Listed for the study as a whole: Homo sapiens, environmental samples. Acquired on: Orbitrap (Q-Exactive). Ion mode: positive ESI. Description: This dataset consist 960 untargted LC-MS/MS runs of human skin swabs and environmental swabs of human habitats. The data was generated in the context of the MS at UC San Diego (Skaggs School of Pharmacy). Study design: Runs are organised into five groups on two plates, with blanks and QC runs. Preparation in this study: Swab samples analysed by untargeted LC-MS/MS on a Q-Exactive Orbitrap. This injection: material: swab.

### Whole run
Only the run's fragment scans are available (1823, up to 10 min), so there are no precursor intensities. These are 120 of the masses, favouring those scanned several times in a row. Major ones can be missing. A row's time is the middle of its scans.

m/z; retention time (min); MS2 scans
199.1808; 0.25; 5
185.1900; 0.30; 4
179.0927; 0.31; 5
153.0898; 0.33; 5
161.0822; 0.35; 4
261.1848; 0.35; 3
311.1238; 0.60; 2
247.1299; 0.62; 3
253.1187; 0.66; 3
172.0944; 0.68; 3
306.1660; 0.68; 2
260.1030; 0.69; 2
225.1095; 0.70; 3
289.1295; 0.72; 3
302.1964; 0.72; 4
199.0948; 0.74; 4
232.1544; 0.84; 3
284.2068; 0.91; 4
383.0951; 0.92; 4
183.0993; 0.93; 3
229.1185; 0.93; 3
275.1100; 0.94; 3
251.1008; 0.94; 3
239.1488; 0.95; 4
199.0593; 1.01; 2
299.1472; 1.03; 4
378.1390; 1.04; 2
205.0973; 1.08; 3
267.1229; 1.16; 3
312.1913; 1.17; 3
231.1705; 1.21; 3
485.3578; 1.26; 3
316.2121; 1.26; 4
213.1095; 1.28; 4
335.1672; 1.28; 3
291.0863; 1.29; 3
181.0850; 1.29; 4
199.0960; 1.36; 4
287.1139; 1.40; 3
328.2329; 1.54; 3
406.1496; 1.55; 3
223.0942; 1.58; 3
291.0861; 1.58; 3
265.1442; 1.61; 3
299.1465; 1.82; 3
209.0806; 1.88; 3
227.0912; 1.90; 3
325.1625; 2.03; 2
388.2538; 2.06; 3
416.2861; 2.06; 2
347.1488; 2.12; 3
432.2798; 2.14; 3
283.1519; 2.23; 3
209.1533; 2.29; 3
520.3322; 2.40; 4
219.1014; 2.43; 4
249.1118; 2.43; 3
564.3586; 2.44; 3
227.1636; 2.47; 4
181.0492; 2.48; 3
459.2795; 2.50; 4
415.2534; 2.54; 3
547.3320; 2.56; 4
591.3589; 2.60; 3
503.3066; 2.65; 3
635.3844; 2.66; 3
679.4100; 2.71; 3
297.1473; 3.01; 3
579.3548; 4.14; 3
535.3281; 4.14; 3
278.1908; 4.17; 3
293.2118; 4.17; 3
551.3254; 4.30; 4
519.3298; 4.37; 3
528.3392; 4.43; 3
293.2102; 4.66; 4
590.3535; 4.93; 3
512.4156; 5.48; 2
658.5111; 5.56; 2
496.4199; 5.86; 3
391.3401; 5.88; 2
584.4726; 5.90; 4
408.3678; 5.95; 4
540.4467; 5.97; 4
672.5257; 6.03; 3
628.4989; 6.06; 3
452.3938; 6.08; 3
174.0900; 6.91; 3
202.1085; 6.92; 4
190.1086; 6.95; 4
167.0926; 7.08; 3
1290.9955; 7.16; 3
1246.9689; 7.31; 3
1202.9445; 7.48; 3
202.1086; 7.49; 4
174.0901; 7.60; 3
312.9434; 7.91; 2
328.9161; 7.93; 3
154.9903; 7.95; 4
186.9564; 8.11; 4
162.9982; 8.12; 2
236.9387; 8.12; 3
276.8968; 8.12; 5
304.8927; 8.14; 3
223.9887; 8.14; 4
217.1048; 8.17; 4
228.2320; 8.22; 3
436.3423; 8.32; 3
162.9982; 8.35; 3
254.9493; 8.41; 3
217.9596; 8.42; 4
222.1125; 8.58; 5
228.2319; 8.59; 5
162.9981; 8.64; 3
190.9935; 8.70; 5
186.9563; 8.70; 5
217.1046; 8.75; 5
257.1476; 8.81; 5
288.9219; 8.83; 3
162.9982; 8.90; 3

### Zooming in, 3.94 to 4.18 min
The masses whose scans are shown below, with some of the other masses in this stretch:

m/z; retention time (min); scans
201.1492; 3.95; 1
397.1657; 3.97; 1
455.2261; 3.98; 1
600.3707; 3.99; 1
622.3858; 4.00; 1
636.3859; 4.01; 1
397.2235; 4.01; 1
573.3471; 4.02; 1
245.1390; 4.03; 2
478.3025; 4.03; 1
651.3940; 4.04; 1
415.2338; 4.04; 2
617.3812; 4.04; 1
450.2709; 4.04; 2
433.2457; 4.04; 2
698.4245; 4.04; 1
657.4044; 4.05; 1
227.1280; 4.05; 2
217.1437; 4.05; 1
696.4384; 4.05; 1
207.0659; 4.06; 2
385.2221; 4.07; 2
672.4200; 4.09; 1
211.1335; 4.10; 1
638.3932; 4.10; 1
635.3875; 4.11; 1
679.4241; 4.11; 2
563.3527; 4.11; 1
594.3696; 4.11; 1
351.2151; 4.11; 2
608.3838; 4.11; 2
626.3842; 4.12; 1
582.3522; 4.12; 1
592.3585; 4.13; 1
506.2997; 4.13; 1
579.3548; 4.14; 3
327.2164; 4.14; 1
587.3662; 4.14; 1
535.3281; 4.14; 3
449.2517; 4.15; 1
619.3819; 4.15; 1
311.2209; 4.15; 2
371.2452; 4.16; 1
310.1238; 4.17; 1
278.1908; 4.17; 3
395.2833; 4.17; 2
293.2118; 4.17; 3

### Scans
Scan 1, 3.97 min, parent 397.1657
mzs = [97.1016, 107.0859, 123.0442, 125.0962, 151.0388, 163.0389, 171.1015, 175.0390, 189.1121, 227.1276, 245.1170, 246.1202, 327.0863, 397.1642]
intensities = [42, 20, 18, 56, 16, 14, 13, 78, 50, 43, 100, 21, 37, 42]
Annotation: Best ion formula, uncertain: C23H25O6+.
Assigned peaks:
- 397.1642 = precursor
- 327.0863 = C18H15O6+ (loss of C5H10)
- 245.1170 = C15H17O3+
- 227.1276 = C12H19O4+
- 189.1121 = C9H17O4+
- 175.0390 = C10H7O3+
- 171.1015 = C9H15O3+
- 163.0389 = C9H7O3+
- 151.0388 = C8H7O3+
- 125.0962 = C8H13O+
- 123.0442 = C7H7O2+
- 107.0859 = C8H11+
- 97.1016 = C7H13+

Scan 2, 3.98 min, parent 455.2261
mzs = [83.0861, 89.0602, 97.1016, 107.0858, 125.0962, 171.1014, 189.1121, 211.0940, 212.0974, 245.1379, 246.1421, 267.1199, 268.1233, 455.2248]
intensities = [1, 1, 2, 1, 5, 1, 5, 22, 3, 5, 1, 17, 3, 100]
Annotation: Best ion formula, uncertain: C21H36NaO9+.
Assigned peaks:
- 455.2248 = precursor
- 267.1199 = C12H20NaO5+
- 245.1379 = C12H21O5+
- 211.0940 = C9H16NaO4+
- 189.1121 = C9H17O4+
- 171.1014 = C9H15O3+
- 125.0962 = C8H13O+
- 107.0858 = C8H11+
- 97.1016 = C7H13+
- 89.0602 = C4H9O2+

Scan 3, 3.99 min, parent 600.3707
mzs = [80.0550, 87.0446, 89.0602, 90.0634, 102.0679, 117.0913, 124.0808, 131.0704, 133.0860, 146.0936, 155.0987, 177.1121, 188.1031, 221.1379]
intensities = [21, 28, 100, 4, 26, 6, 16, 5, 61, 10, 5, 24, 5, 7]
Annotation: By mass alone: 89.0602 C4H9O2+, 87.0446 C4H7O2+. Often a marker: 89.0602 (polyethylene glycol unit); isomers are possible. No formula scored well. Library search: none.

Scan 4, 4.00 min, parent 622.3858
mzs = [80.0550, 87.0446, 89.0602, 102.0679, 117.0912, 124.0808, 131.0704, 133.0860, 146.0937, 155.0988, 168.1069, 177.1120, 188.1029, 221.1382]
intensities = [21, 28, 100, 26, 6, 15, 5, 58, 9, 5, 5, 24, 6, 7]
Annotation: By mass alone: 89.0602 C4H9O2+, 87.0446 C4H7O2+. Often a marker: 89.0602 (polyethylene glycol unit); isomers are possible. No formula scored well. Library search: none.

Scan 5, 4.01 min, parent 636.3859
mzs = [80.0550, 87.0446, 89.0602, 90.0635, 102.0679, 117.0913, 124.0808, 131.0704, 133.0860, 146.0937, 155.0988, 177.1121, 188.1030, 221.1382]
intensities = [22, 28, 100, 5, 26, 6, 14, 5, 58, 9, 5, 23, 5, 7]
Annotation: Tentatively HO-PEG14-OH, OCCOCCOCCOCCOCCOCCOCCOCCOCCOCCOCCOCCOCCOCCO (C28H58O15, [M+H]+). The selected precursor is its M+1 isotope peak.

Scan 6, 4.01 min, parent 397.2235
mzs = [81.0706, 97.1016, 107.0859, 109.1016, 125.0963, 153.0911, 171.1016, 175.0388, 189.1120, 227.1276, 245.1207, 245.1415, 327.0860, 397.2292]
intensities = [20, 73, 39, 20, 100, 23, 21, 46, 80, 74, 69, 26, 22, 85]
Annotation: By mass alone: 109.1016 C8H13+, 107.0859 C8H11+, 97.1016 C7H13+, 81.0706 C6H9+. Ranked ion formulas (unconfirmed): C22H29N4O3+ 0.36; C21H33O7+ 0.12. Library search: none.

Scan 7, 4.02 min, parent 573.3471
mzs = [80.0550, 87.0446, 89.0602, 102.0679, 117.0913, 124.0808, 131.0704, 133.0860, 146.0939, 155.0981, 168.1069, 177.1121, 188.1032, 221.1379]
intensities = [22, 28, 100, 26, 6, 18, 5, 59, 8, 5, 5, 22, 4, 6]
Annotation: Best ion formula, uncertain: C26H53O13+.
Assigned peaks:
- 221.1379 = C10H21O5+
- 177.1121 = C8H17O4+
- 131.0704 = C6H11O3+
- 117.0913 = C6H13O2+
- 89.0602 = C4H9O2+
- 87.0446 = C4H7O2+

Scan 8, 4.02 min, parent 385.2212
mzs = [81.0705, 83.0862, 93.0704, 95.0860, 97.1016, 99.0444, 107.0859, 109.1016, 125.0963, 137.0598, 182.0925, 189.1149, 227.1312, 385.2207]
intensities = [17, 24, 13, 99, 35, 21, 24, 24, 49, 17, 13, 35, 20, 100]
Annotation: Best ion formula, uncertain: C20H33O7+. Another ion of the same compound would help confirm this.
Assigned peaks:
- 385.2207 = precursor
- 137.0598 = C8H9O2+
- 125.0963 = C8H13O+
- 109.1016 = C8H13+
- 107.0859 = C8H11+
- 99.0444 = C5H7O2+
- 97.1016 = C7H13+
- 95.0860 = C7H11+
- 93.0704 = C7H9+
- 83.0862 = C6H11+
- 81.0705 = C6H9+

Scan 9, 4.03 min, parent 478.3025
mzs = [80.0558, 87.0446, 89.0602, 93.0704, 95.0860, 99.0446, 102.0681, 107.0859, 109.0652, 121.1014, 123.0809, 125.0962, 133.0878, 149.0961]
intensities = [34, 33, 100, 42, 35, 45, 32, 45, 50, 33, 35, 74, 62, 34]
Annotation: Best ion formula, uncertain: C23H44NO9+.
Assigned peaks:
- 149.0961 = C10H13O+
- 125.0962 = C8H13O+
- 123.0809 = C8H11O+
- 121.1014 = C9H13+
- 109.0652 = C7H9O+
- 107.0859 = C8H11+
- 99.0446 = C5H7O2+
- 95.0860 = C7H11+
- 93.0704 = C7H9+
- 89.0602 = C4H9O2+
- 87.0446 = C4H7O2+

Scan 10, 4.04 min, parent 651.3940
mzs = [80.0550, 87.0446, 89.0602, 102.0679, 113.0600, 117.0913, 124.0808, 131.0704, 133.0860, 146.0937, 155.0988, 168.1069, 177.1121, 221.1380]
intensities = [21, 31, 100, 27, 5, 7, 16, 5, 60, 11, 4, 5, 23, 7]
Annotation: By mass alone: 117.0913 C6H13O2+, 89.0602 C4H9O2+, 87.0446 C4H7O2+. Often a marker: 89.0602 (polyethylene glycol unit); isomers are possible. No formula scored well. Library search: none.

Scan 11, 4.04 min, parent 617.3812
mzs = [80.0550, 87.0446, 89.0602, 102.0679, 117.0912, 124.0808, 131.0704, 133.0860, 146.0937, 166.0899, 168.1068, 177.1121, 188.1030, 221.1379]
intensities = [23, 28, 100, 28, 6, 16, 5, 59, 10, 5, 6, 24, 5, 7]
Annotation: By mass alone: 89.0602 C4H9O2+, 87.0446 C4H7O2+. Often a marker: 89.0602 (polyethylene glycol unit); isomers are possible. No formula scored well. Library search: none.

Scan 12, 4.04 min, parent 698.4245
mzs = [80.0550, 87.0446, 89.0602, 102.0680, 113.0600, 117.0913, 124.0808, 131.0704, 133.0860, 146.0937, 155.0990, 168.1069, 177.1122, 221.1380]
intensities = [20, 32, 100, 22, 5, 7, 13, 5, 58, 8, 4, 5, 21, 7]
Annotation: By mass alone: 89.0602 C4H9O2+, 87.0446 C4H7O2+. Often a marker: 89.0602 (polyethylene glycol unit); isomers are possible. No formula scored well. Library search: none.

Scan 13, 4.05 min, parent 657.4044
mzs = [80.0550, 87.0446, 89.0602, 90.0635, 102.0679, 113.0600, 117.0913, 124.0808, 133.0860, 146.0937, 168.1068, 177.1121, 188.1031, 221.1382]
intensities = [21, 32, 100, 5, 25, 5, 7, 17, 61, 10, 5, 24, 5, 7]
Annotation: By mass alone: 113.0600 C6H9O2+, 89.0602 C4H9O2+, 87.0446 C4H7O2+. Often a marker: 89.0602 (polyethylene glycol unit); isomers are possible. No formula scored well. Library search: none.

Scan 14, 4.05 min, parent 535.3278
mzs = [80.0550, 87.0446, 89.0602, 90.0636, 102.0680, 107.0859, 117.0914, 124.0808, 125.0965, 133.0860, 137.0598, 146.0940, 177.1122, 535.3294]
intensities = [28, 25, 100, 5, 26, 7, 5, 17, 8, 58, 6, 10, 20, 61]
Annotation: By mass alone: 125.0965 C8H13O+, 117.0914 C6H13O2+, 107.0859 C8H11+, 89.0602 C4H9O2+, 87.0446 C4H7O2+. Often a marker: 89.0602 (polyethylene glycol unit); isomers are possible. No formula scored well. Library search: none.

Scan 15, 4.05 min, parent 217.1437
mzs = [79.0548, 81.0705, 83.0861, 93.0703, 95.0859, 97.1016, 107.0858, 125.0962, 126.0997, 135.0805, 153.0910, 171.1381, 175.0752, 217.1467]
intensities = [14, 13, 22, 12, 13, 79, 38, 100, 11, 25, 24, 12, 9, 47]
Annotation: A weak lead: MG 8:0;O, C11H22O5, [M+H-H2O]+.
Assigned peaks:
- 171.1381 = C10H19O2+ (loss of CH2O2)
- 153.0910 = C9H13O2+
- 135.0805 = C9H11O+
- 125.0962 = C8H13O+ (loss of C3H8O3)
- 107.0858 = C8H11+
- 97.1016 = C7H13+
- 95.0859 = C7H11+
- 93.0703 = C7H9+
- 83.0861 = C6H11+
- 81.0705 = C6H9+
- 79.0548 = C6H7+

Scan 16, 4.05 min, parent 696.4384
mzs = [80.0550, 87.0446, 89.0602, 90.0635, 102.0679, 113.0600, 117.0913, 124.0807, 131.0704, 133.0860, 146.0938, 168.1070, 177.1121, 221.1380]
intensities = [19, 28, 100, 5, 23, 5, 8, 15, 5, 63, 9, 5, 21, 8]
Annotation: Tentatively HO-PEG15-OH, OCCOCCOCCOCCOCCOCCOCCOCCOCCOCCOCCOCCOCCOCCOCCO or a related isomer (C30H62O16, [M+NH4]+). The call may need more than this one scan.
Ranked candidates for C30H62O16 [M+NH4]+:
- HO-PEG15-OH, OCCOCCOCCOCCOCCOCCOCCOCCOCCOCCOCCOCCOCCOCCOCCO 24%
- none of these 76%
Assigned peaks:
- 221.1380 = C10H21O5+
- 177.1121 = C8H17O4+
- 131.0704 = C6H11O3+
- 117.0913 = C6H13O2+
- 113.0600 = C6H9O2+
- 89.0602 = C4H9O2+
- 87.0446 = C4H7O2+

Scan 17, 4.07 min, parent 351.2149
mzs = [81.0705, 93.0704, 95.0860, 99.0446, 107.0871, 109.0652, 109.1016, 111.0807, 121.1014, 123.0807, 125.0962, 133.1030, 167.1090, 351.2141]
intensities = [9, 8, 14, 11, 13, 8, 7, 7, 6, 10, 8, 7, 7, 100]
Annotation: By mass alone: 121.1014 C9H13+, 109.1016 C8H13+, 109.0652 C7H9O+, 99.0446 C5H7O2+, 95.0860 C7H11+, 93.0704 C7H9+, 81.0705 C6H9+. No formula scored well. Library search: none.

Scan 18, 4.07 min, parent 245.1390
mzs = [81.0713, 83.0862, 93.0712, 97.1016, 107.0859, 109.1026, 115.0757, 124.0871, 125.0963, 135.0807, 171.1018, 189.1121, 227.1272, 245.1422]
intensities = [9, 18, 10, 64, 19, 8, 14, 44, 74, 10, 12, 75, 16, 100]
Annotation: Losses from the precursor: C6H10O5 to 83.0862. Ranked ion formulas (unconfirmed): C12H21O5+ 0.84. The first would be C12H20O5 as [M+H]+. Under C12H21O5+: fragment formulas: 227.1272 C12H19O4+, 189.1121 C9H17O4+, 171.1018 C9H15O3+, 135.0807 C9H11O+, 125.0963 C8H13O+, 115.0757 C6H11O2+, 107.0859 C8H11+, 97.1016 C7H13+, 83.0862 C6H11+. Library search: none.

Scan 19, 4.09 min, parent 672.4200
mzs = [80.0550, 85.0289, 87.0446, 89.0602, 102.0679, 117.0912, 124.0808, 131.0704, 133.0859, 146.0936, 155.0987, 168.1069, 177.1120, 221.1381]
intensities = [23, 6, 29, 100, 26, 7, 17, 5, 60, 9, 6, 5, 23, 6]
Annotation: By mass alone: 89.0602 C4H9O2+, 87.0446 C4H7O2+, 85.0289 C4H5O2+. Often a marker: 89.0602 (polyethylene glycol unit); isomers are possible. No formula scored well. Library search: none.

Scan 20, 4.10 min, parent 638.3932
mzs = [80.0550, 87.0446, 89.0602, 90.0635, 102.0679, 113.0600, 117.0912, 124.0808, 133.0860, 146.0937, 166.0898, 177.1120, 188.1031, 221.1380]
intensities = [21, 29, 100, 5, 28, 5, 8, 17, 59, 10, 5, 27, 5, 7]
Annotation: C27H60NO15+; most likely C27H56O15 as [M+NH4]+. No structure assigned.
Ranked candidates for C27H56O15 [M+NH4]+:
- OCCOCCOCCOCCOCCOCCOCC(O)COCCOCCOCCOCCOCCOCCO (in silico) 11%
- COC(O)COCCOCCOCCOCCOCCOCCOCCOCCOCCOCCOCCOCCO 4%
- none of these 85%
Assigned peaks:
- 221.1380 = C10H21O5+
- 177.1120 = C8H17O4+
- 117.0912 = C6H13O2+
- 113.0600 = C6H9O2+
- 89.0602 = C4H9O2+
- 87.0446 = C4H7O2+

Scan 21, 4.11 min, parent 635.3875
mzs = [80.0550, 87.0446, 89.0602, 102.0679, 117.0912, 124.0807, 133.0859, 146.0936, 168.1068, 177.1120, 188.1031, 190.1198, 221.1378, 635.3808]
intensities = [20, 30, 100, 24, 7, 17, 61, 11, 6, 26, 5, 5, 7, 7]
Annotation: Likely HO-PEG14-OH, OCCOCCOCCOCCOCCOCCOCCOCCOCCOCCOCCOCCOCCOCCO (C28H58O15, [M+H]+). A better scan would help confirm this.
Ranked candidates for C28H58O15 [M+H]+:
- HO-PEG14-OH, OCCOCCOCCOCCOCCOCCOCCOCCOCCOCCOCCOCCOCCOCCO 73%
- none of these 27%
Assigned peaks:
- 635.3808 = precursor
- 221.1378 = C10H21O5+ (*CCOCCOCCOCCOCCO)
- 177.1120 = C8H17O4+ (*CCOCCOCCOCCO)
- 117.0912 = C6H13O2+
- 89.0602 = C4H9O2+ (*CCOCCO)
- 87.0446 = C4H7O2+

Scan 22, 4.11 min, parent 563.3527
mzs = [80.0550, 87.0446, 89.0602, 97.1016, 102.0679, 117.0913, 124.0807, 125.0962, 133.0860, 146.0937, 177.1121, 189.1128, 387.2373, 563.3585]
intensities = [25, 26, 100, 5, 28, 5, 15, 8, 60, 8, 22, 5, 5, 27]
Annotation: By mass alone: 89.0602 C4H9O2+, 87.0446 C4H7O2+. Often a marker: 89.0602 (polyethylene glycol unit); isomers are possible. Ranked ion formulas (unconfirmed): C27H51N2O10+ 0.23. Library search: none.

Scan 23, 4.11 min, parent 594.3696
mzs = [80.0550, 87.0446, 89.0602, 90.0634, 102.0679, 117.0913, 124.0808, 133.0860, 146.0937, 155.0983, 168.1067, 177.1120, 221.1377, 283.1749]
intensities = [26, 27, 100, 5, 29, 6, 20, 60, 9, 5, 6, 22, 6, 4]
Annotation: Best ion formula, uncertain: C25H56NO14+.
Ranked candidates for C25H52O14 [M+NH4]+:
- OCCOCCOCCOCCOCCOCCOCOCCOCCOCCOCCOCCOCCO (in silico) 11%
- none of these 89%
Assigned peaks:
- 283.1749 = C12H27O7+
- 221.1377 = C10H21O5+
- 177.1120 = C8H17O4+
- 117.0913 = C6H13O2+
- 89.0602 = C4H9O2+
- 87.0446 = C4H7O2+

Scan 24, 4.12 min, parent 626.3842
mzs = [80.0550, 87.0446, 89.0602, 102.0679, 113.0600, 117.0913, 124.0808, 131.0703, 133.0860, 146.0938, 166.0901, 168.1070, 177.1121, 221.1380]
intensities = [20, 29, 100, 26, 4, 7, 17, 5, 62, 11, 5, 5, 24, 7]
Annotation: By mass alone: 117.0913 C6H13O2+, 89.0602 C4H9O2+, 87.0446 C4H7O2+. Often a marker: 89.0602 (polyethylene glycol unit); isomers are possible. No formula scored well. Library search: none.

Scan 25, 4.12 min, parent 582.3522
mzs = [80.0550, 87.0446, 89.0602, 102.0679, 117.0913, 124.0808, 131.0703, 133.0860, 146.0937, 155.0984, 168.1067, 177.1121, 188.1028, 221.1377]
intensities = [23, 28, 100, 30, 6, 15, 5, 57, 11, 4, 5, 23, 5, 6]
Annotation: By mass alone: 89.0602 C4H9O2+, 87.0446 C4H7O2+. Often a marker: 89.0602 (polyethylene glycol unit); isomers are possible. No formula scored well. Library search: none.

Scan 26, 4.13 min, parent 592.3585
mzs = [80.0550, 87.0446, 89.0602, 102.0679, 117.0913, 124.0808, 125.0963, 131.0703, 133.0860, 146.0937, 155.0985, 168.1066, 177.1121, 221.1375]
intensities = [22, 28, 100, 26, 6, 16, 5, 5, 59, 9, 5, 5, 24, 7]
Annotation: By mass alone: 117.0913 C6H13O2+, 89.0602 C4H9O2+, 87.0446 C4H7O2+. Often a marker: 89.0602 (polyethylene glycol unit); isomers are possible. No formula scored well. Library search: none.

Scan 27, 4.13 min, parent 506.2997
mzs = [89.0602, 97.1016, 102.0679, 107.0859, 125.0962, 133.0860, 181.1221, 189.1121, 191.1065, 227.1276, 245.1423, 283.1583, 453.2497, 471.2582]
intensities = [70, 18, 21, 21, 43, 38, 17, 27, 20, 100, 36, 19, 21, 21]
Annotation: By mass alone: 107.0859 C8H11+, 97.1016 C7H13+, 89.0602 C4H9O2+. Often a marker: 89.0602 (polyethylene glycol unit); isomers are possible. No formula scored well. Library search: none.

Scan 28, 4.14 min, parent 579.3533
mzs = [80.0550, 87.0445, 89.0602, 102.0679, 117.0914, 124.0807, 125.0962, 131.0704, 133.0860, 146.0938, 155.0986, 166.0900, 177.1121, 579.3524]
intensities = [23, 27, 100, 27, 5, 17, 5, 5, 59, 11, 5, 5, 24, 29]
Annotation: Best ion formula, uncertain: C32H51O9+. A better scan would help confirm this.
Assigned peaks:
- 579.3524 = precursor
- 131.0704 = C6H11O3+
- 125.0962 = C8H13O+
- 117.0914 = C6H13O2+
- 87.0445 = C4H7O2+

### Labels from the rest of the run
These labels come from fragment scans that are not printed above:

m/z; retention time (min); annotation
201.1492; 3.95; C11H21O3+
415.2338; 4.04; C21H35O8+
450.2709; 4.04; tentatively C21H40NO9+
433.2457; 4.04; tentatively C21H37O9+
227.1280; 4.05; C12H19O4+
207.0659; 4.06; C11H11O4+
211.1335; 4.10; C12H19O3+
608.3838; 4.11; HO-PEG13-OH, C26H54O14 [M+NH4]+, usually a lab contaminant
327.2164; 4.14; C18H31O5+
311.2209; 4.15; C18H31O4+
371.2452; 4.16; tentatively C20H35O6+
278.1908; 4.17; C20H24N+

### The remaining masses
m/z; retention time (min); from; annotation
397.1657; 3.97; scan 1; tentatively C23H25O6+
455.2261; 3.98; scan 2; tentatively C21H36NaO9+
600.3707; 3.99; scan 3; unlabelled
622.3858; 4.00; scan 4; unlabelled
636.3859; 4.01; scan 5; perhaps an isotope peak of C28H59O15+
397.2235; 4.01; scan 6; unlabelled
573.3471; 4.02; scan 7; tentatively C26H53O13+
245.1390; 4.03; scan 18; unlabelled
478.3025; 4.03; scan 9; tentatively C23H44NO9+
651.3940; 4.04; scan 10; unlabelled
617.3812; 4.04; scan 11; unlabelled
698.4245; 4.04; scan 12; unlabelled
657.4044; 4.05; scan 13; unlabelled
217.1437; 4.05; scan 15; tentatively MG 8:0;O, C11H22O5 [M+H-H2O]+
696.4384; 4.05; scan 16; tentatively HO-PEG15-OH or an isomer, C30H62O16 [M+NH4]+, usually a lab contaminant
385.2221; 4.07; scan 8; tentatively C20H33O7+
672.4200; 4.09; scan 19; unlabelled
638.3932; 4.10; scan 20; probably C27H56O15 [M+NH4]+
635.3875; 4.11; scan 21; likely HO-PEG14-OH, C28H58O15 [M+H]+, usually a lab contaminant
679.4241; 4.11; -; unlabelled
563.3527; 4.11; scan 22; unlabelled
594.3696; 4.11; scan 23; tentatively C25H56NO14+
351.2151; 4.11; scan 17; unlabelled
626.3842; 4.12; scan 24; unlabelled
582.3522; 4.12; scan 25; unlabelled
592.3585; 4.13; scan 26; unlabelled
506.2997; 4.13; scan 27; unlabelled
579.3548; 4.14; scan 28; tentatively C32H51O9+
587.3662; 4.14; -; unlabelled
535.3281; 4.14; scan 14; unlabelled
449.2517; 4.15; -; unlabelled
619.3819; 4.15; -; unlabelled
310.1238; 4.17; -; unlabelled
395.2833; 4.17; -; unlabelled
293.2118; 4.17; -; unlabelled